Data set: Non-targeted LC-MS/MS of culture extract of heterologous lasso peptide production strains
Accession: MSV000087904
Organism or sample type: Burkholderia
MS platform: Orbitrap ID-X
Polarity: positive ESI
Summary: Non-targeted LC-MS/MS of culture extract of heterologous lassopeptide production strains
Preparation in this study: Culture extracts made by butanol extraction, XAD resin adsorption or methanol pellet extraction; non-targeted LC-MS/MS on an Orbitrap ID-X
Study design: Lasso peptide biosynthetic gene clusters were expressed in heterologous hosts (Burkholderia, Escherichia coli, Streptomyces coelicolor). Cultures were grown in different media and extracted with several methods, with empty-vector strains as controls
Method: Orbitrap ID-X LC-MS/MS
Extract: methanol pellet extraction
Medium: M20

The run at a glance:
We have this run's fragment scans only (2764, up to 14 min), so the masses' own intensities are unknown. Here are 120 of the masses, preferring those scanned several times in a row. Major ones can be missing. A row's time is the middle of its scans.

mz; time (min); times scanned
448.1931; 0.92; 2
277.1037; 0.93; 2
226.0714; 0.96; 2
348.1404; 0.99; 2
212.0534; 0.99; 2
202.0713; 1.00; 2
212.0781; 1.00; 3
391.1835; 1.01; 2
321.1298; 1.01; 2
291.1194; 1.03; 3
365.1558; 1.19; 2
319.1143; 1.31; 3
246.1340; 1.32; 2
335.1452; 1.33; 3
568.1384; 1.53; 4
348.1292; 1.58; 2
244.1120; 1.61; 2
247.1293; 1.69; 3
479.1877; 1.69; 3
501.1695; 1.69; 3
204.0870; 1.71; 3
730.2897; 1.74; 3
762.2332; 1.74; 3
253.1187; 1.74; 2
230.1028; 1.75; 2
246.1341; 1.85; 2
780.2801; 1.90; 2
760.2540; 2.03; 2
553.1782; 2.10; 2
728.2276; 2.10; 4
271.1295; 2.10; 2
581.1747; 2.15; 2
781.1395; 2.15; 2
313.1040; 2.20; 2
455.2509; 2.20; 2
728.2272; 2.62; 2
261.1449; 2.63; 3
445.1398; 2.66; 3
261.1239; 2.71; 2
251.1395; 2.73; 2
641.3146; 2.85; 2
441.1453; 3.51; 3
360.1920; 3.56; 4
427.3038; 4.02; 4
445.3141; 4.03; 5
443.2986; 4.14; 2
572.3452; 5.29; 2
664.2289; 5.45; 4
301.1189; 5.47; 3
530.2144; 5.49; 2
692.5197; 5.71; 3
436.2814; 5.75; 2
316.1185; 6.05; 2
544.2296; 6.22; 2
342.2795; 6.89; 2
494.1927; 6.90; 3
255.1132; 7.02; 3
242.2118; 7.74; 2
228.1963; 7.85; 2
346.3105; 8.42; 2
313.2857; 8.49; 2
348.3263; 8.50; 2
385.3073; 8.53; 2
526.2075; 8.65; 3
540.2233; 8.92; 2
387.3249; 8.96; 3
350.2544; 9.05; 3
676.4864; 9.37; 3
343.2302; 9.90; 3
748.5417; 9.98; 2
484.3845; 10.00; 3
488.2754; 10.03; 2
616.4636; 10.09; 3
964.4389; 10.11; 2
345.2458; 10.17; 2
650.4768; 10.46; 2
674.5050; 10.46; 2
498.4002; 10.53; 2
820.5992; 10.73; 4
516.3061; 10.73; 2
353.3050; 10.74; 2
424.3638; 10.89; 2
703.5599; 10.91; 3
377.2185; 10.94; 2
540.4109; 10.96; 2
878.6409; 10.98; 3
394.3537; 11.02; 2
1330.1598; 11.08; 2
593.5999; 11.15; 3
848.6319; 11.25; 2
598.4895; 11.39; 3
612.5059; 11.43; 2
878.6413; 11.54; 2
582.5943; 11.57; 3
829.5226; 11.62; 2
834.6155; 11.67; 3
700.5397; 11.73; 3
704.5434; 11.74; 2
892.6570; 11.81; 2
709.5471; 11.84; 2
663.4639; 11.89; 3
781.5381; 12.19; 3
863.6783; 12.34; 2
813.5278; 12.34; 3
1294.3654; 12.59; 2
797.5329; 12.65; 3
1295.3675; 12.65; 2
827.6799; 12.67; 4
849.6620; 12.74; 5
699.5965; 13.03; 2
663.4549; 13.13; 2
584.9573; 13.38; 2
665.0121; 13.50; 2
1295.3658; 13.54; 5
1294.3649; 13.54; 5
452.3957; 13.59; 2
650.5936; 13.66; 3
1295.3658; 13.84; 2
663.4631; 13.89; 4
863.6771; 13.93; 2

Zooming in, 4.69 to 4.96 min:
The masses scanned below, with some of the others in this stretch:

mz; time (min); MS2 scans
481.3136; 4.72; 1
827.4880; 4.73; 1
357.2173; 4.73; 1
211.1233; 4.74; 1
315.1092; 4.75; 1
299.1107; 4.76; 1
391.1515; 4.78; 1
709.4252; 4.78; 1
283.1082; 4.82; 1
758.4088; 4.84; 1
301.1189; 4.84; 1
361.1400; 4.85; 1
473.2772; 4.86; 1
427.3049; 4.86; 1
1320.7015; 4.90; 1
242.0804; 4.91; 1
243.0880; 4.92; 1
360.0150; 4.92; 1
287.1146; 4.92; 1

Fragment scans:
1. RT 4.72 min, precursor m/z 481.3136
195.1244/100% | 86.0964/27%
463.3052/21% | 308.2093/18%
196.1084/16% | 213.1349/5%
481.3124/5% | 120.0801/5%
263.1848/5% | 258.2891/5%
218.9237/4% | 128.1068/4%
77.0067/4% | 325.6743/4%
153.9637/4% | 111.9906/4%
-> By mass alone: 86.0964 C5H12N+. Formula: undetermined. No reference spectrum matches.

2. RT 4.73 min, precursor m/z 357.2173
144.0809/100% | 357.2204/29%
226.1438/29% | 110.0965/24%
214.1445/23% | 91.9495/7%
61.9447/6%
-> Ion C21H29N2O3+, likely [M+H]+ of C21H28N2O3; structure open. Class: Corynanthean-type alkaloids.
Possible structures for C21H28N2O3 [M+H]+ (probability):
CCC1CN2CCc3c([nH]c4ccccc34)C2CC1C(CO)C(=O)OC (0.50)
none of these (0.50)
Annotated peaks:
357.2204: C21H29N2O3+ precursor
226.1438: C12H20NO3+
214.1445: C11H20NO3+
144.0809: C10H10N+
110.0965: C7H12N+

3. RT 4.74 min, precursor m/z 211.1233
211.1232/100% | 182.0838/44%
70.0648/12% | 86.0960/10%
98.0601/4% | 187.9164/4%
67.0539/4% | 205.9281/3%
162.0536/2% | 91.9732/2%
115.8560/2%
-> Tentatively 3-Amino-9-ethylcarbazole, CCn1c2ccccc2c2cc(N)ccc21 (C14H14N2, [M+H]+).
Possible structures for C14H14N2 [M+H]+ (probability):
3-Amino-9-ethylcarbazole, CCn1c2ccccc2c2cc(N)ccc21 (0.63)
1-propyl-9H-pyrido[3,4-b]indole, CCCc1nccc2c1[nH]c1ccccc12 (0.27)
none of these (0.10)
Annotated peaks:
211.1232: C14H15N2+ precursor
182.0838: C12H10N2+•
70.0648: C4H8N+
67.0539: C5H7+

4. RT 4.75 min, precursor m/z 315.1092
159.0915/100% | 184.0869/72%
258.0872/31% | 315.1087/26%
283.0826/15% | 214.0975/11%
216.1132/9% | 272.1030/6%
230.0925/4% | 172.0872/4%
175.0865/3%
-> Ion C15H15N4O4+, likely [M+H]+ of C15H14N4O4; structure open.
Annotated peaks:
315.1087: C15H15N4O4+ precursor
283.0826: C14H11N4O3+ loss of CH4O
272.1030: C14H14N3O3+ loss of HNCO
258.0872: C13H12N3O3+ loss of C2H3NO
230.0925: C12H12N3O2+ loss of C3H3NO2
216.1132: C12H14N3O+ loss of C3HNO3
214.0975: C12H12N3O+
184.0869: C11H10N3+
159.0915: C10H11N2+

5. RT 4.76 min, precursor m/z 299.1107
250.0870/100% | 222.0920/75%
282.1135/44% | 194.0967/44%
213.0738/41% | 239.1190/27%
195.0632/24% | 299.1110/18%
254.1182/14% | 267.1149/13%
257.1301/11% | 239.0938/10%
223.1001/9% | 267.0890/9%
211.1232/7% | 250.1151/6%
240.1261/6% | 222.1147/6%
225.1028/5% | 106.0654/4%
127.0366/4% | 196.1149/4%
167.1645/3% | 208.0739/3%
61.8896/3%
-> Composition C12H20NaO7+; not identified further. This scan alone may not settle the call. Much of the strong signal is not assigned to this ion.

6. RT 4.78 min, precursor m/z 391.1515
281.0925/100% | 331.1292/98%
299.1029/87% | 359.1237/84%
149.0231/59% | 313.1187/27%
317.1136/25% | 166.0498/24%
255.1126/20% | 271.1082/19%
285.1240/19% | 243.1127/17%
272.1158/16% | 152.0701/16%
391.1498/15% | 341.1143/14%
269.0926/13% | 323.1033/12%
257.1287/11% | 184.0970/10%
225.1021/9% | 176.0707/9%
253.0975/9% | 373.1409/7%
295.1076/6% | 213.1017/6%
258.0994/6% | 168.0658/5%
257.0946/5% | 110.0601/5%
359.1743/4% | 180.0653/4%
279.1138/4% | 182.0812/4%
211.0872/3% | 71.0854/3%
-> Precursor loses CH4O to 359.1237, C2H4O2 to 331.1292. Ranked ion formulas (unconfirmed): C19H23N2O7+ 0.60. The first would be C19H22N2O7 as [M+H]+. Under C19H23N2O7+: assigned product ions: 373.1409 C19H21N2O6+, 359.1237 C18H19N2O6+, 341.1143 C18H17N2O5+, 331.1292 C17H19N2O5+, 323.1033 C18H15N2O4+, 317.1136 C16H17N2O5+, 313.1187 C17H17N2O4+, 299.1029 C16H15N2O4+, 295.1076 C17H15N2O3+, 285.1240 C16H17N2O3+, 281.0925 C16H13N2O3+, 271.1082 C15H15N2O3+, 269.0926 C15H13N2O3+, 257.1287 C15H17N2O2+, 255.1126 C15H15N2O2+, 253.0975 C15H13N2O2+, 243.1127 C14H15N2O2+, 225.1021 C14H13N2O+, 213.1017 C13H13N2O+, 184.0970 C9H14NO3+, 176.0707 C10H10NO2+, 168.0658 C8H10NO3+, 166.0498 C8H8NO3+, 152.0701 C8H10NO2+, 149.0231 C8H5O3+, 110.0601 C6H8NO+. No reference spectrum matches.

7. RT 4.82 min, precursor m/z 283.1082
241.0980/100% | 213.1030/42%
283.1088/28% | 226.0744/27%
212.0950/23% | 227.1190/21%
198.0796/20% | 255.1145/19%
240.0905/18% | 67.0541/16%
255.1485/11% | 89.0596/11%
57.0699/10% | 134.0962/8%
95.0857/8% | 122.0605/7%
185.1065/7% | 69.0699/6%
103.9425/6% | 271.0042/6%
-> Composition C16H15N2O3+; not identified further.
Annotated peaks:
283.1088: C16H15N2O3+ precursor
241.0980: C14H13N2O2+ loss of C2H2O
226.0744: C13H10N2O2+•
213.1030: C13H13N2O+ loss of C3H2O2
212.0950: C13H12N2O+•
198.0796: C12H10N2O+•
185.1065: C12H13N2+ loss of C4H2O3
122.0605: C7H8NO+
69.0699: C5H9+
67.0541: C5H7+
57.0699: C4H9+

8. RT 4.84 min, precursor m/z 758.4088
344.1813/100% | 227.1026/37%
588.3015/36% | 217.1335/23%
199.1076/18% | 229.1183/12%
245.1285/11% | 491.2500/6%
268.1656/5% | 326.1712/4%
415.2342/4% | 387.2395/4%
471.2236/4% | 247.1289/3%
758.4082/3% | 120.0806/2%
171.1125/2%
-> Ion C37H56N7O10+, likely [M+H]+ of C37H55N7O10; structure open.
Possible structures for C37H55N7O10 [M+H]+ (probability):
CC(NC(=O)C(N)C(C)C)C(=O)N1CCCC1C(=O)NC(Cc1ccccc1)C(=O)N1CCCC1C(=O)NC(CCC(=O)O)C(=O)NC(C(=O)O)C(C)C (in silico) (0.22)
none of these (0.78)
Annotated peaks:
758.4082: C37H56N7O10+ precursor
588.3015: C29H42N5O8+
491.2500: C24H35N4O7+
268.1656: C13H22N3O3+
245.1285: C14H17N2O2+
229.1183: C10H17N2O4+
227.1026: C10H15N2O4+
217.1335: C13H17N2O+
199.1076: C9H15N2O3+

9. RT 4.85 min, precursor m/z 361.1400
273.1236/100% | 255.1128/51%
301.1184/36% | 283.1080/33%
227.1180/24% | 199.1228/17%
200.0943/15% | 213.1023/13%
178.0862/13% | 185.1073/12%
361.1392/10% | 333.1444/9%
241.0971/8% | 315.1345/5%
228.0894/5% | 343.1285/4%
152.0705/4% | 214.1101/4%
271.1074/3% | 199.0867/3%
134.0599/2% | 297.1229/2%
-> Ion C18H21N2O6+, likely [M+H]+ of C18H20N2O6; structure open.
Possible structures for C18H20N2O6 [M+H]+ (probability):
CC1=C(CCC(=O)O)C(=Cc2[nH]c(C=O)c(C)c2CCC(=O)O)NC1=O (in silico) (0.09)
Cc1c(-c2[nH]c(C=O)c(CCC(=O)O)c2C)[nH]c(C=O)c1CCC(=O)O (in silico) (0.03)
Cc1c(C=O)[nH]c(-c2[nH]c(C=O)c(C)c2CCC(=O)O)c1CCC(=O)O (in silico) (0.03)
none of these (0.85)
Annotated peaks:
361.1392: C18H21N2O6+ precursor
343.1285: C18H19N2O5+ loss of H2O
333.1444: C17H21N2O5+ loss of CO
315.1345: C17H19N2O4+ loss of CH2O2
301.1184: C16H17N2O4+ loss of C2H4O2
283.1080: C16H15N2O3+ loss of C2H6O3
273.1236: C15H17N2O3+ loss of C3H4O3
255.1128: C15H15N2O2+
241.0971: C14H13N2O2+
227.1180: C14H15N2O+
213.1023: C13H13N2O+
200.0943: C12H12N2O+•
199.1228: C13H15N2+
185.1073: C12H13N2+
178.0862: C10H12NO2+

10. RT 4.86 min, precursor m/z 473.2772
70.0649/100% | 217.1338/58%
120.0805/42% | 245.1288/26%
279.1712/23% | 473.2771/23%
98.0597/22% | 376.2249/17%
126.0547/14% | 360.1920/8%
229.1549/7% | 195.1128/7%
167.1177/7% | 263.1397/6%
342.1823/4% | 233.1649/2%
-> Ion C25H37N4O5+, likely [M+H]+ of C25H36N4O5; structure open. Class: Polypeptides.
Possible structures for C25H36N4O5 [M+H]+ (probability):
CC(C)CC(NC(=O)C(Cc1ccccc1)NC(=O)C1CCCN1C(=O)C1CCCN1)C(=O)O (in silico) (0.16)
CCC(C)C(NC(=O)C(Cc1ccccc1)NC(=O)C1CCCN1C(=O)C1CCCN1)C(=O)O (in silico) (0.07)
none of these (0.77)
Annotated peaks:
473.2771: C25H37N4O5+ precursor
360.1920: C19H26N3O4+
279.1712: C15H23N2O3+
263.1397: C14H19N2O3+
245.1288: C14H17N2O2+
229.1549: C11H21N2O3+
217.1338: C13H17N2O+
195.1128: C10H15N2O2+
167.1177: C9H15N2O+
126.0547: C6H8NO2+
120.0805: C8H10N+
98.0597: C5H8NO+
70.0649: C4H8N+

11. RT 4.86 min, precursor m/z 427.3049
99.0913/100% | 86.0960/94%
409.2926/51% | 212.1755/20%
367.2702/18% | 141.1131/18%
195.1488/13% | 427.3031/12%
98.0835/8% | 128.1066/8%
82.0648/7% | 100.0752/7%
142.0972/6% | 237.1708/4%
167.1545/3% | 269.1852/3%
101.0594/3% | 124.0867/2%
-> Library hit: leupeptin; C20H38N6O4; [M+H]+; CC(=O)NC(CC(C)C)C(=O)NC(CC(C)C)C(=O)NC(C=O)CCCN=C(N)N. No standard was run, so an isomer is possible.
Annotated peaks:
427.3031: C20H39N6O4+ precursor
409.2926: C20H37N6O3+ loss of H2O
367.2702: C19H35N4O3+ loss of CH4N2O
269.1852: C14H25N2O3+
237.1708: C12H21N4O+
212.1755: C11H22N3O+
195.1488: C11H19N2O+
167.1545: C10H19N2+
142.0972: C6H12N3O+
141.1131: C6H13N4+
128.1066: C7H14NO+
100.0752: C5H10NO+
99.0913: C5H11N2+
86.0960: C5H12N+
82.0648: C5H8N+

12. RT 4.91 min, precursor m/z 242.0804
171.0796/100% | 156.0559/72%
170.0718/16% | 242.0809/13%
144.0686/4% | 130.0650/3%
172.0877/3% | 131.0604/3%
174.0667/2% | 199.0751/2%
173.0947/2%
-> Formula: undetermined. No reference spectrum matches.

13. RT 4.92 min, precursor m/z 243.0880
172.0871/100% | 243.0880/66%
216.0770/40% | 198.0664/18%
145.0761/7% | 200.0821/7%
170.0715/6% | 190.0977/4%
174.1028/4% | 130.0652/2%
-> Level 2: lumichrome | C12H10N4O2 | [M+H]+ | Cc1cc2nc3[nH]c(=O)[nH]c(=O)c3nc2cc1C.
Annotated peaks:
243.0880: C12H11N4O2+ precursor
216.0770: C11H10N3O2+ loss of HCN
200.0821: C11H10N3O+ loss of HNCO
198.0664: C11H8N3O+ loss of CH3NO
172.0871: C10H10N3+ loss of C2HNO2
170.0715: C10H8N3+ loss of C2H3NO2
145.0761: C9H9N2+ loss of C3H2N2O2
130.0652: C9H8N+

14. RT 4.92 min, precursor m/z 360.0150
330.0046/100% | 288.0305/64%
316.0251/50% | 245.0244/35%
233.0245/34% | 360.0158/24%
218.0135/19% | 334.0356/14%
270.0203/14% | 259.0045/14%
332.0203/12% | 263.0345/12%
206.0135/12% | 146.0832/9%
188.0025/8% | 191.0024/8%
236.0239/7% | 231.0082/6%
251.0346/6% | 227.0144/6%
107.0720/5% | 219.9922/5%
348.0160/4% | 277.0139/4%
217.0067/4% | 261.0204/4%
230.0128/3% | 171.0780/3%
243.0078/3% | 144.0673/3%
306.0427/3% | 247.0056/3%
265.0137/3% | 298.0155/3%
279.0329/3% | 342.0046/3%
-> Precursor loses CO to 332.0203, CH2O to 330.0046, CO2 to 316.0251. Ranked ion formulas (unconfirmed): C13H12Cl2N3O5+ 0.09. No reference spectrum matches.

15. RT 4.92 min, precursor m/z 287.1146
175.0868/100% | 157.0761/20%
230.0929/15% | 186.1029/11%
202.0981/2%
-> Ion C14H15N4O3+, likely [M+H]+ of C14H14N4O3; structure open. This scan alone may not settle the call.
Possible structures for C14H14N4O3 [M+H]+ (probability):
10-(methoxymethyl)-7,8-dimethylbenzo[g]pteridine-2,4-dione, COCn1c2nc(=O)[nH]c(=O)c-2nc2cc(C)c(C)cc21 (0.26)
10-(2-hydroxyethyl)-7,8-dimethylbenzo[g]pteridine-2,4-dione, Cc1cc2nc3c(=O)[nH]c(=O)nc-3n(CCO)c2cc1C (0.07)
COCn1c(=O)nc(O)c2nc3cc(C)c(C)cc3nc21 (in silico) (0.04)
none of these (0.63)
Annotated peaks:
230.0929: C12H12N3O2+ loss of C2H3NO
186.1029: C11H12N3+
175.0868: C10H11N2O+
157.0761: C10H9N2+

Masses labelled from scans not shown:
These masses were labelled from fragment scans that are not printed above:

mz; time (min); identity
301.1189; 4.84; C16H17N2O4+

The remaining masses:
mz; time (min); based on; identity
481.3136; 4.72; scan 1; not assigned
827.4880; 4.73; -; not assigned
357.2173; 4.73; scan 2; probably C21H28N2O3 [M+H]+
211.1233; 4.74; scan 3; tentatively 3-Amino-9-ethylcarbazole, C14H14N2 [M+H]+, usually a lab contaminant
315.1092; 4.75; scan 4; probably C15H14N4O4 [M+H]+
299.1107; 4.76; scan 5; probably C12H20NaO7+ (the spectrum may be mixed)
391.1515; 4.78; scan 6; not assigned
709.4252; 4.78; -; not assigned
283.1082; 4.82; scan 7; C16H15N2O3+
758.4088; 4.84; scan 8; probably C37H55N7O10 [M+H]+
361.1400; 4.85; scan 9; probably C18H20N2O6 [M+H]+
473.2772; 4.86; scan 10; probably C25H36N4O5 [M+H]+
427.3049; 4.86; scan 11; putatively leupeptin or an isomer, C20H38N6O4 [M+H]+
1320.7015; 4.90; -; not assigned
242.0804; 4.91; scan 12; not assigned
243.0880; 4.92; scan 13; putatively lumichrome, C12H10N4O2 [M+H]+
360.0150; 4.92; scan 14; not assigned
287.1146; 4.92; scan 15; probably C14H14N4O3 [M+H]+